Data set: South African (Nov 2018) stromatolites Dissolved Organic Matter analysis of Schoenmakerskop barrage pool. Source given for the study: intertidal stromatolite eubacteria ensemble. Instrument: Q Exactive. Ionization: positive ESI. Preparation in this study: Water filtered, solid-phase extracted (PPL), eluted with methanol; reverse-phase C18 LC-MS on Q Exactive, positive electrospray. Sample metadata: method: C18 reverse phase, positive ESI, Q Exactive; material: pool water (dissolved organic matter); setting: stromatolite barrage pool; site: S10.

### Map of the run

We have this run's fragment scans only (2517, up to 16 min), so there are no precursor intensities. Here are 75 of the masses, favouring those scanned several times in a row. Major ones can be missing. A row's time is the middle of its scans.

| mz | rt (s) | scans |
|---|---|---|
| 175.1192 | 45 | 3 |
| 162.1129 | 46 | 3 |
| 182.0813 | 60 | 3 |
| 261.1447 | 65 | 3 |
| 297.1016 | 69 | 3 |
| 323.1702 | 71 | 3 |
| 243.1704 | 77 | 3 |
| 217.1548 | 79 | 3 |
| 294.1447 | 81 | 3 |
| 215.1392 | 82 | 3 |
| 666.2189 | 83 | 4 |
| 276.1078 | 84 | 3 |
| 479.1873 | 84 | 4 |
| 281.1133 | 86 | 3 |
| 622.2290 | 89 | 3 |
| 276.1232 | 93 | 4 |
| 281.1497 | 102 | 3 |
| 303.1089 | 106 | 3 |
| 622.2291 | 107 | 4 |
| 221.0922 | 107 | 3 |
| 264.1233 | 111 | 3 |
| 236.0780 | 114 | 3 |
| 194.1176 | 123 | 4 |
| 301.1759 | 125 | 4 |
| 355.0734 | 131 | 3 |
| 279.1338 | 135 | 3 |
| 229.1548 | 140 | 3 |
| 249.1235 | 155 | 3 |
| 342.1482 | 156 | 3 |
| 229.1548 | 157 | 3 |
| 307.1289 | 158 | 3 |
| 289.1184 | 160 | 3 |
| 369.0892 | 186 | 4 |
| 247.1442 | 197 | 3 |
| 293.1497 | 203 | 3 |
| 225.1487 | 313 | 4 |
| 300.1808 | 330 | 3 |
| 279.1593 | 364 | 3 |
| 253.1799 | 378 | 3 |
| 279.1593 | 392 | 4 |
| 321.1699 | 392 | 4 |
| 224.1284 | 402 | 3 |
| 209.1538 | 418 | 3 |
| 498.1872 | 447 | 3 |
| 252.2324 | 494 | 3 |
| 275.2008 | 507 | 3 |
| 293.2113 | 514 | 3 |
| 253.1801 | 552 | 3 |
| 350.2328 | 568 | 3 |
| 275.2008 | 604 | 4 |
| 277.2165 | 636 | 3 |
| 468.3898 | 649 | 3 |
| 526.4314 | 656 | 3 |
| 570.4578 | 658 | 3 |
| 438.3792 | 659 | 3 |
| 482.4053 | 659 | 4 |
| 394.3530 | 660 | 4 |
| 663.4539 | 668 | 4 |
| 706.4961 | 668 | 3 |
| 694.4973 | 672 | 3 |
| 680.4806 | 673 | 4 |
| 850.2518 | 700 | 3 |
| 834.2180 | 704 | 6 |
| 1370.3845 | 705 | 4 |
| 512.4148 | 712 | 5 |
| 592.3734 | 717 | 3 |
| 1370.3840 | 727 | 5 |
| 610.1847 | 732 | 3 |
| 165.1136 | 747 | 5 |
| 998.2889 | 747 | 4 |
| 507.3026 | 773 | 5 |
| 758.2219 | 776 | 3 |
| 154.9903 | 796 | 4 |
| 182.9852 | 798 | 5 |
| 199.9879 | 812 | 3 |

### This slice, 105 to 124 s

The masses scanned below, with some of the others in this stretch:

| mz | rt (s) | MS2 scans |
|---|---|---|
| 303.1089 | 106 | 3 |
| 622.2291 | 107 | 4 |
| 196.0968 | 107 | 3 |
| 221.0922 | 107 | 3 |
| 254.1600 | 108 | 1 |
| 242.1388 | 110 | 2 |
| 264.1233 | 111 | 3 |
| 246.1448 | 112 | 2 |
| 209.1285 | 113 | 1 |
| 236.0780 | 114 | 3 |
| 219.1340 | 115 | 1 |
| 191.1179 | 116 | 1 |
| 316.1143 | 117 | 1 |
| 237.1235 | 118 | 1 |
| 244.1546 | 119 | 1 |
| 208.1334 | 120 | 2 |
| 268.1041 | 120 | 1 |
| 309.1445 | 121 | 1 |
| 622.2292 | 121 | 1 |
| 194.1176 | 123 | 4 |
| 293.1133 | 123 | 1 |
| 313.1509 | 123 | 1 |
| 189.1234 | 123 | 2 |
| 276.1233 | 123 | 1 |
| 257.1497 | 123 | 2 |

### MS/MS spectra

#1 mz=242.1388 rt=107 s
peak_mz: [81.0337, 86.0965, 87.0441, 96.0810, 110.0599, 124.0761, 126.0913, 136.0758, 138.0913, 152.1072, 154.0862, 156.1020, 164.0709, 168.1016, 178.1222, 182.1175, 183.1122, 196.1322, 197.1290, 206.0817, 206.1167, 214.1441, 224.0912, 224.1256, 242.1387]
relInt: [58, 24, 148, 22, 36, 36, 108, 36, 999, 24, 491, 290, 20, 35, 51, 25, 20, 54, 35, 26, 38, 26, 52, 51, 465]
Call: Likely formula C12H19NO4 ([M+H]+, ion C12H20NO4+).
Peak assignments: 81.0337: C5H5O+ loss of C7H15NO3 | 87.0441: C4H7O2+ loss of C8H13NO2 | 126.0913: C7H12NO+ loss of C5H8O3 | 138.0913: C8H12NO+ loss of C4H8O3 | 154.0862: C8H12NO2+ loss of C4H8O2 | 156.1020: C8H14NO2+ loss of C4H6O2 | 178.1222: C11H16NO+ loss of CH2O2 + H2O | 196.1322: C11H18NO2+ loss of CH2O2 | 242.1387: C12H20NO4+ precursor

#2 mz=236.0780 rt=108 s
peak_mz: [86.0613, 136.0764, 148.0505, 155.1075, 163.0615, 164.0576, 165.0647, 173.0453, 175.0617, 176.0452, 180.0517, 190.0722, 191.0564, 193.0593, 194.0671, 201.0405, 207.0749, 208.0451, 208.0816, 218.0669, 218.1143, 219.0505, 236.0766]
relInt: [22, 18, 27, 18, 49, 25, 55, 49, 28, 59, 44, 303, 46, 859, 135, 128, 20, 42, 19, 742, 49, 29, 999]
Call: Composition C9H10N5O3+; not identified further. Likely class: Pteridines and derivatives.
Peak assignments: 163.0615: C7H7N4O+ loss of C2H3NO2 | 173.0453: C8H5N4O+ loss of CH5NO2 | 176.0452: C8H6N3O2+ loss of CH4N2O | 180.0517: C6H6N5O2+ loss of C3H4O | 190.0722: C8H8N5O+ loss of CH2O2 | 191.0564: C8H7N4O2+ loss of CH3NO | 193.0593: C7H7N5O2+• | 194.0671: C7H8N5O2+ loss of C2H2O | 201.0405: C9H5N4O2+ loss of H2O + NH3 | 218.0669: C9H8N5O2+ loss of H2O | 236.0766: C9H10N5O3+ precursor

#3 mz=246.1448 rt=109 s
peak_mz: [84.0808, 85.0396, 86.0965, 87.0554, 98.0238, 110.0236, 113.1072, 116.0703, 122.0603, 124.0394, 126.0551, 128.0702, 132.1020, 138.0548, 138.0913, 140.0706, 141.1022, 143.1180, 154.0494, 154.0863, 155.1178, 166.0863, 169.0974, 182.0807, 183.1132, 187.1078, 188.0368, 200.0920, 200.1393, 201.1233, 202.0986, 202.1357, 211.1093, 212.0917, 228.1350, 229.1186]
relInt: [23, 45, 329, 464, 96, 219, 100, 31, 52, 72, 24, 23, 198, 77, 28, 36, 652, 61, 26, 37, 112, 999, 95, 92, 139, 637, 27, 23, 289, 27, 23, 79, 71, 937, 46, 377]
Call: Likely formula C10H19N3O4 ([M+H]+, ion C10H20N3O4+).
Chance of each structure for C10H19N3O4 [M+H]+: Asparaginyl-Isoleucine, CCC(C)C(NC(=O)C(N)CC(N)=O)C(=O)O, p=0.18 | Asn-Leu, CC(C)CC(NC(=O)C(N)CC(N)=O)C(=O)O, p=0.04 | something else, p=0.78
Peak assignments: 85.0396: C3H5N2O+ loss of C7H15NO3 | 86.0965: C5H12N+ loss of C5H8N2O4 | 87.0554: C3H7N2O+ loss of C7H13NO3 | 98.0238: C4H4NO2+ loss of C6H16N2O2 | 110.0236: C5H4NO2+ | 113.1072: C6H13N2+ loss of C4H7NO4 | 122.0603: C7H8NO+ | 124.0394: C6H6NO2+ | 132.1020: C6H14NO2+ loss of C4H6N2O2 | 138.0548: C7H8NO2+ | 141.1022: C7H13N2O+ loss of C3H7NO3 | 143.1180: C7H15N2O+ loss of C3H5NO3 | 155.1178: C8H15N2O+ loss of C2H5NO3 | 166.0863: C9H12NO2+ | 169.0974: C8H13N2O2+ loss of C2H7NO2 | 182.0807: C9H12NO3+ | 183.1132: C9H15N2O2+ loss of CH5NO2 | 187.1078: C8H15N2O3+ loss of C2H5NO | 200.1393: C9H18N3O2+ loss of CH2O2 | 228.1350: C10H18N3O3+ loss of H2O | 229.1186: C10H17N2O4+ loss of NH3

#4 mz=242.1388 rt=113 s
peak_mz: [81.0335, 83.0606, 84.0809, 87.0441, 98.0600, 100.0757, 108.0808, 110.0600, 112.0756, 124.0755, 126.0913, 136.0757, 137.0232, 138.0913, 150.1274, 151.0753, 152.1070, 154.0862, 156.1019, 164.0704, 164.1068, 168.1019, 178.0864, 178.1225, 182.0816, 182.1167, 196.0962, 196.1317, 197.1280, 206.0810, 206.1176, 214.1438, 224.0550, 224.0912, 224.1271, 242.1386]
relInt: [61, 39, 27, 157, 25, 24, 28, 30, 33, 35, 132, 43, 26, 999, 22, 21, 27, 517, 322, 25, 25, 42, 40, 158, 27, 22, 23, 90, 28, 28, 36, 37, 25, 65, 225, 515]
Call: Likely formula C12H19NO4 ([M+H]+, ion C12H20NO4+).
Peak assignments: 81.0335: C5H5O+ loss of C7H15NO3 | 87.0441: C4H7O2+ loss of C8H13NO2 | 126.0913: C7H12NO+ loss of C5H8O3 | 136.0757: C8H10NO+ loss of C4H10O3 | 138.0913: C8H12NO+ loss of C4H8O3 | 154.0862: C8H12NO2+ loss of C4H8O2 | 156.1019: C8H14NO2+ loss of C4H6O2 | 168.1019: C9H14NO2+ loss of C3H6O2 | 178.1225: C11H16NO+ loss of CH2O2 + H2O | 242.1386: C12H20NO4+ precursor

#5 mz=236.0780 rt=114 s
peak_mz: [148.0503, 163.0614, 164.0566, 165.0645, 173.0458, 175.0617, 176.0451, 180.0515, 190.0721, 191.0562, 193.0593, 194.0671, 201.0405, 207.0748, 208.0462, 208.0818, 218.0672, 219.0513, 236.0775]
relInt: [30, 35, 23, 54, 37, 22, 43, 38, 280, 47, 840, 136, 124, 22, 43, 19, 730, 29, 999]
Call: Likely formula C9H9N5O3 ([M+H]+, ion C9H10N5O3+). Likely class: Pteridines and derivatives.
Chance of each structure for C9H9N5O3 [M+H]+: 2-amino-6-(1-hydroxy-2-oxopropyl)-3H-pteridin-4-one, CC(=O)C(O)c1cnc2nc(N)[nH]c(=O)c2n1, p=0.25 | CC(O)=Cc1nc2c(=O)[nH]c(N)nc2[nH]c1=O, p=0.07 | something else, p=0.68
Peak assignments: 163.0614: C7H7N4O+ loss of C2H3NO2 | 173.0458: C8H5N4O+ loss of CH5NO2 | 176.0451: C8H6N3O2+ loss of CH4N2O | 180.0515: C6H6N5O2+ loss of C3H4O | 190.0721: C8H8N5O+ loss of CH2O2 | 191.0562: C8H7N4O2+ loss of CH3NO | 193.0593: C7H7N5O2+• | 194.0671: C7H8N5O2+ loss of C2H2O | 201.0405: C9H5N4O2+ loss of H2O + NH3 | 208.0462: C7H6N5O3+ loss of C2H4 | 218.0672: C9H8N5O2+ loss of H2O | 236.0775: C9H10N5O3+ precursor

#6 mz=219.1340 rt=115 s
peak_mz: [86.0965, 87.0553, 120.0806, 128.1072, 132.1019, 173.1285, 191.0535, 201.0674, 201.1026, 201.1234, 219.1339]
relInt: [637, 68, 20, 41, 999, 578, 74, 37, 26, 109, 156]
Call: Level 3: C9H18N2O4 | [M+H]+ | Serylleucine or isomer | CC(C)CC(NC(=O)C(N)CO)C(=O)O.
Peak assignments: 86.0965: C5H12N+ loss of C4H7NO4 | 87.0553: C3H7N2O+ loss of C6H12O3 | 132.1019: C6H14NO2+ loss of C3H5NO2 | 173.1285: C8H17N2O2+ loss of CH2O2 | 201.1234: C9H17N2O3+ loss of H2O | 219.1339: C9H19N2O4+ precursor

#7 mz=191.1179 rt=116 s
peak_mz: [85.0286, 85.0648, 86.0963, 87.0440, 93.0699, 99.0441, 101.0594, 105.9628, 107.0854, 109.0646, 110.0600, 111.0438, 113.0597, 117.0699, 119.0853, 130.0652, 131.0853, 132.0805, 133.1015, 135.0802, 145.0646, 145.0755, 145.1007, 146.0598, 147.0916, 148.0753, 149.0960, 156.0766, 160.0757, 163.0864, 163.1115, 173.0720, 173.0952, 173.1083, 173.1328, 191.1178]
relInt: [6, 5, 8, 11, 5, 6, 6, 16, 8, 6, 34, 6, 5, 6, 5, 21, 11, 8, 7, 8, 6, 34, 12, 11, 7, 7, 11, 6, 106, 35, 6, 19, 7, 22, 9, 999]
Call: Composition C11H15N2O+; not identified further.
Peak assignments: 85.0648: C5H9O+ loss of C6H6N2 | 86.0963: C5H12N+ loss of C6H3NO | 93.0699: C7H9+ loss of C4H6N2O | 107.0854: C8H11+ loss of C3H4N2O | 109.0646: C7H9O+ loss of C4H6N2 | 110.0600: C6H8NO+ loss of C5H7N | 117.0699: C9H9+ loss of C2H6N2O | 119.0853: C9H11+ loss of C2H4N2O | 130.0652: C9H8N+ loss of C2H7NO | 131.0853: C10H11+ loss of CH4N2O | 132.0805: C9H10N+ loss of C2H5NO | 133.1015: C10H13+ loss of CH2N2O | 135.0802: C9H11O+ loss of C2H4N2 | 145.0646: C10H9O+ loss of CH6N2 | 145.0755: C9H9N2+ loss of C2H6O | 146.0598: C9H8NO+ loss of C2H7N | 147.0916: C9H11N2+ loss of C2H4O | 148.0753: C9H10NO+ loss of C2H5N | 149.0960: C10H13O+ loss of CH2N2 | 160.0757: C10H10NO+ loss of CH5N | 163.0864: C9H11N2O+ loss of C2H4 | 191.1178: C11H15N2O+ precursor

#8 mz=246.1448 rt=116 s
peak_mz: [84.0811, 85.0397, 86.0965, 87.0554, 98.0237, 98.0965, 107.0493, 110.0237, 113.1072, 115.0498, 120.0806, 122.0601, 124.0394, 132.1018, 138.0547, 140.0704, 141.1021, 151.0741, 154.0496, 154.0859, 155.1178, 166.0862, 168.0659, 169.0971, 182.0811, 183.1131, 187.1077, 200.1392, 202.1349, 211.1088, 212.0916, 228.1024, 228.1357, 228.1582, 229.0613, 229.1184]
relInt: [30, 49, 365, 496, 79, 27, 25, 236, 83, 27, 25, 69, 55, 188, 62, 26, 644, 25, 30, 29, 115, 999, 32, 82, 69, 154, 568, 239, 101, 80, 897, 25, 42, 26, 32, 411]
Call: Likely formula C10H19N3O4 ([M+H]+, ion C10H20N3O4+). Likely class: Carboxylic acids and derivatives.
Chance of each structure for C10H19N3O4 [M+H]+: Asparaginyl-Isoleucine, CCC(C)C(NC(=O)C(N)CC(N)=O)C(=O)O, p=0.18 | Asn-Leu, CC(C)CC(NC(=O)C(N)CC(N)=O)C(=O)O, p=0.04 | something else, p=0.78
Peak assignments: 85.0397: C3H5N2O+ loss of C7H15NO3 | 86.0965: C5H12N+ loss of C5H8N2O4 | 87.0554: C3H7N2O+ loss of C7H13NO3 | 98.0237: C4H4NO2+ loss of C6H16N2O2 | 110.0237: C5H4NO2+ | 113.1072: C6H13N2+ loss of C4H7NO4 | 122.0601: C7H8NO+ | 124.0394: C6H6NO2+ | 132.1018: C6H14NO2+ loss of C4H6N2O2 | 138.0547: C7H8NO2+ | 141.1021: C7H13N2O+ loss of C3H7NO3 | 155.1178: C8H15N2O+ loss of C2H5NO3 | 166.0862: C9H12NO2+ | 169.0971: C8H13N2O2+ loss of C2H7NO2 | 182.0811: C9H12NO3+ | 183.1131: C9H15N2O2+ loss of CH5NO2 | 187.1077: C8H15N2O3+ loss of C2H5NO | 200.1392: C9H18N3O2+ loss of CH2O2 | 229.1184: C10H17N2O4+ loss of NH3

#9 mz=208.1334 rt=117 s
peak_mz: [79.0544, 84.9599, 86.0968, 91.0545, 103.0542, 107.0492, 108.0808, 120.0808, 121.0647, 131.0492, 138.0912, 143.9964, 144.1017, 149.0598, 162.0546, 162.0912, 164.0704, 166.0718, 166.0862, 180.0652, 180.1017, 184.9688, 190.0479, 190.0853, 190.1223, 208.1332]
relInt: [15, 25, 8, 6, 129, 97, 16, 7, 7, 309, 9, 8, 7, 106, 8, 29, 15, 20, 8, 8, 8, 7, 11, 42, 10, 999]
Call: Composition C12H18NO2+; not identified further.
Peak assignments: 79.0544: C6H7+ loss of C6H11NO2 | 103.0542: C8H7+ loss of C4H11NO2 | 107.0492: C7H7O+ loss of C5H11NO | 108.0808: C7H10N+ loss of C5H8O2 | 131.0492: C9H7O+ | 149.0598: C9H9O2+ loss of C3H9N | 162.0912: C10H12NO+ loss of C2H6O | 164.0704: C9H10NO2+ loss of C3H8 | 208.1332: C12H18NO2+ precursor

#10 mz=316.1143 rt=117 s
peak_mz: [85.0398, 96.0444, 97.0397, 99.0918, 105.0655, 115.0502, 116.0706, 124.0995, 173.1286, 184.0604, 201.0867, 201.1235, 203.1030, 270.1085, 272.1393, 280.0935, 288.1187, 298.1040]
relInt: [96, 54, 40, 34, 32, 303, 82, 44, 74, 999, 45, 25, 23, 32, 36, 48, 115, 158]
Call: Composition C12H18N3O7+; not identified further.
Peak assignments: 85.0398: C3H5N2O+ | 96.0444: C5H6NO+ | 97.0397: C4H5N2O+ | 115.0502: C4H7N2O2+ | 116.0706: C5H10NO2+ | 184.0604: C8H10NO4+ loss of C4H8N2O3 | 201.0867: C8H13N2O4+ loss of C4H5NO3 | 280.0935: C12H14N3O5+ loss of 2 H2O | 288.1187: C11H18N3O6+ loss of CO | 298.1040: C12H16N3O6+ loss of H2O

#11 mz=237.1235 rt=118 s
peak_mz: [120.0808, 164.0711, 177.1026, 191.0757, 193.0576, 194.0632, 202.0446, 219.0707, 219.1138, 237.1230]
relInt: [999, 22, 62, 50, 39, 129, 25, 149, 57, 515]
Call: Likely formula C12H16N2O3 ([M+H]+, ion C12H17N2O3+). Likely class: Carboxylic acids and derivatives.
Chance of each structure for C12H16N2O3 [M+H]+: 2-(ethylcarbamoylamino)-3-phenylpropanoic acid, CCNC(=O)NC(Cc1ccccc1)C(=O)O, p=0.14 | Ala-phe, CC(N)C(=O)NC(Cc1ccccc1)C(=O)O, p=0.11 | beta-Ala-Phe, NCCC(=O)NC(Cc1ccccc1)C(=O)O, p=0.05 | something else, p=0.70
Peak assignments: 120.0808: C8H10N+ loss of C4H7NO3 | 177.1026: C10H13N2O+ loss of C2H4O2 | 237.1230: C12H17N2O3+ precursor

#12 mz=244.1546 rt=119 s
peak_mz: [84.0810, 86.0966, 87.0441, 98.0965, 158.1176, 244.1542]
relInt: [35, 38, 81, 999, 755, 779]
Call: Composition C12H22NO4+; not identified further.
Peak assignments: 87.0441: C4H7O2+ loss of C8H15NO2 | 98.0965: C6H12N+ loss of C6H10O4 | 158.1176: C8H16NO2+ loss of C4H6O2 | 244.1542: C12H22NO4+ precursor

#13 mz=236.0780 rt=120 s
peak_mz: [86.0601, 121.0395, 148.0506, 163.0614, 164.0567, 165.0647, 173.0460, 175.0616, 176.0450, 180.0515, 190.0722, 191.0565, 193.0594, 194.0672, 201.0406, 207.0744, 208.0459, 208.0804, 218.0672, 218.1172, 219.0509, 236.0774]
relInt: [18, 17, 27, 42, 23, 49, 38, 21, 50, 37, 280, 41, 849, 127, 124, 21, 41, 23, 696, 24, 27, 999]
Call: Composition C9H10N5O3+; not identified further. Likely class: Pteridines and derivatives.
Peak assignments: 163.0614: C7H7N4O+ loss of C2H3NO2 | 173.0460: C8H5N4O+ loss of CH5NO2 | 176.0450: C8H6N3O2+ loss of CH4N2O | 180.0515: C6H6N5O2+ loss of C3H4O | 190.0722: C8H8N5O+ loss of CH2O2 | 191.0565: C8H7N4O2+ loss of CH3NO | 193.0594: C7H7N5O2+• | 194.0672: C7H8N5O2+ loss of C2H2O | 201.0406: C9H5N4O2+ loss of H2O + NH3 | 208.0459: C7H6N5O3+ loss of C2H4 | 218.0672: C9H8N5O2+ loss of H2O | 236.0774: C9H10N5O3+ precursor

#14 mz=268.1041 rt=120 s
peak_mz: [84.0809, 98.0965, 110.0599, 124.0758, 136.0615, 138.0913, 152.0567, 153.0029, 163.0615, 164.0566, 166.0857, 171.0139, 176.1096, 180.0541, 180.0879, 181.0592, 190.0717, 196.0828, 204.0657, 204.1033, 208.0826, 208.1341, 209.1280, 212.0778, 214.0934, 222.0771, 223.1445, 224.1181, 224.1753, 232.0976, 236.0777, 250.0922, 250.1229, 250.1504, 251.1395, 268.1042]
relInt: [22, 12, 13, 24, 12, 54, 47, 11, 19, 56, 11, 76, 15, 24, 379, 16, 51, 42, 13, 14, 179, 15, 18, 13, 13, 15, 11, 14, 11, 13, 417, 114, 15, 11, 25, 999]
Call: Likely formula C10H13N5O4 ([M+H]+, ion C10H14N5O4+).
Peak assignments: 84.0809: C5H10N+ loss of C5H4N4O4 | 124.0758: C7H10NO+ loss of C3H4N4O3 | 138.0913: C8H12NO+ loss of C2H2N4O3 | 152.0567: C5H6N5O+ loss of C5H8O3 | 163.0615: C7H7N4O+ loss of C3H7NO3 | 164.0566: C6H6N5O+ loss of C4H8O3 | 171.0139: C4H3N4O4+ loss of C6H11N | 180.0879: C7H10N5O+ loss of C3H4O3 | 190.0717: C8H8N5O+ loss of C2H6O3 | 196.0828: C7H10N5O2+ loss of C3H4O2 | 208.0826: C8H10N5O2+ loss of C2H4O2 | 236.0777: C9H10N5O3+ loss of CH4O | 268.1042: C10H14N5O4+ precursor

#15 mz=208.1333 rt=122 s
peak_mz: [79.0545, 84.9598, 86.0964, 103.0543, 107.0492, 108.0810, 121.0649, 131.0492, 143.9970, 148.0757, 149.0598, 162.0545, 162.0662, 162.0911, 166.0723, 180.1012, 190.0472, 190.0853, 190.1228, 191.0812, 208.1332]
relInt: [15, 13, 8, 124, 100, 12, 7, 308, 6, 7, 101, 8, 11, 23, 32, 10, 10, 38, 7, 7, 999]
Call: Composition C12H18NO2+; not identified further.
Peak assignments: 79.0545: C6H7+ loss of C6H11NO2 | 103.0543: C8H7+ loss of C4H11NO2 | 107.0492: C7H7O+ loss of C5H11NO | 108.0810: C7H10N+ loss of C5H8O2 | 131.0492: C9H7O+ | 149.0598: C9H9O2+ loss of C3H9N | 162.0911: C10H12NO+ loss of C2H6O | 208.1332: C12H18NO2+ precursor

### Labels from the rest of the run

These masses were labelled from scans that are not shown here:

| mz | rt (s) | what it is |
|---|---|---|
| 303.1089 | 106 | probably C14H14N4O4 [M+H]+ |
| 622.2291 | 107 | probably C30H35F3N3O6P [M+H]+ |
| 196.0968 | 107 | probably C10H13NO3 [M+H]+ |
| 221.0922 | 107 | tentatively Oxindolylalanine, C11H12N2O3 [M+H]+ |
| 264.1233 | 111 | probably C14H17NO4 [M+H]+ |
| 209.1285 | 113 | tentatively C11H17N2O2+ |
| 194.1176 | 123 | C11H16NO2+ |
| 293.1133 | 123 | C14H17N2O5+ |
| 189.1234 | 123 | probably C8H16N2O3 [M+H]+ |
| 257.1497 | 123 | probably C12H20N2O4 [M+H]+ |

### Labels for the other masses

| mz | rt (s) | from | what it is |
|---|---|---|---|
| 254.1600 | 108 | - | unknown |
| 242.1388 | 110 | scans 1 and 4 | probably C12H19NO4 [M+H]+ |
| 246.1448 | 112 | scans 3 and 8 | probably C10H19N3O4 [M+H]+ |
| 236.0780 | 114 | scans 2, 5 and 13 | probably C9H9N5O3 [M+H]+ |
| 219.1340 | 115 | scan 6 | tentatively Serylleucine or an isomer, C9H18N2O4 [M+H]+ |
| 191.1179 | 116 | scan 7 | C11H15N2O+ |
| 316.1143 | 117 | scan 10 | C12H18N3O7+ |
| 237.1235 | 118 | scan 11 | probably C12H16N2O3 [M+H]+ |
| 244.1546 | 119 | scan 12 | C12H22NO4+ |
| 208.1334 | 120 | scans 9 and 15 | C12H18NO2+ |
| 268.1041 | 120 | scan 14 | probably C10H13N5O4 [M+H]+ |
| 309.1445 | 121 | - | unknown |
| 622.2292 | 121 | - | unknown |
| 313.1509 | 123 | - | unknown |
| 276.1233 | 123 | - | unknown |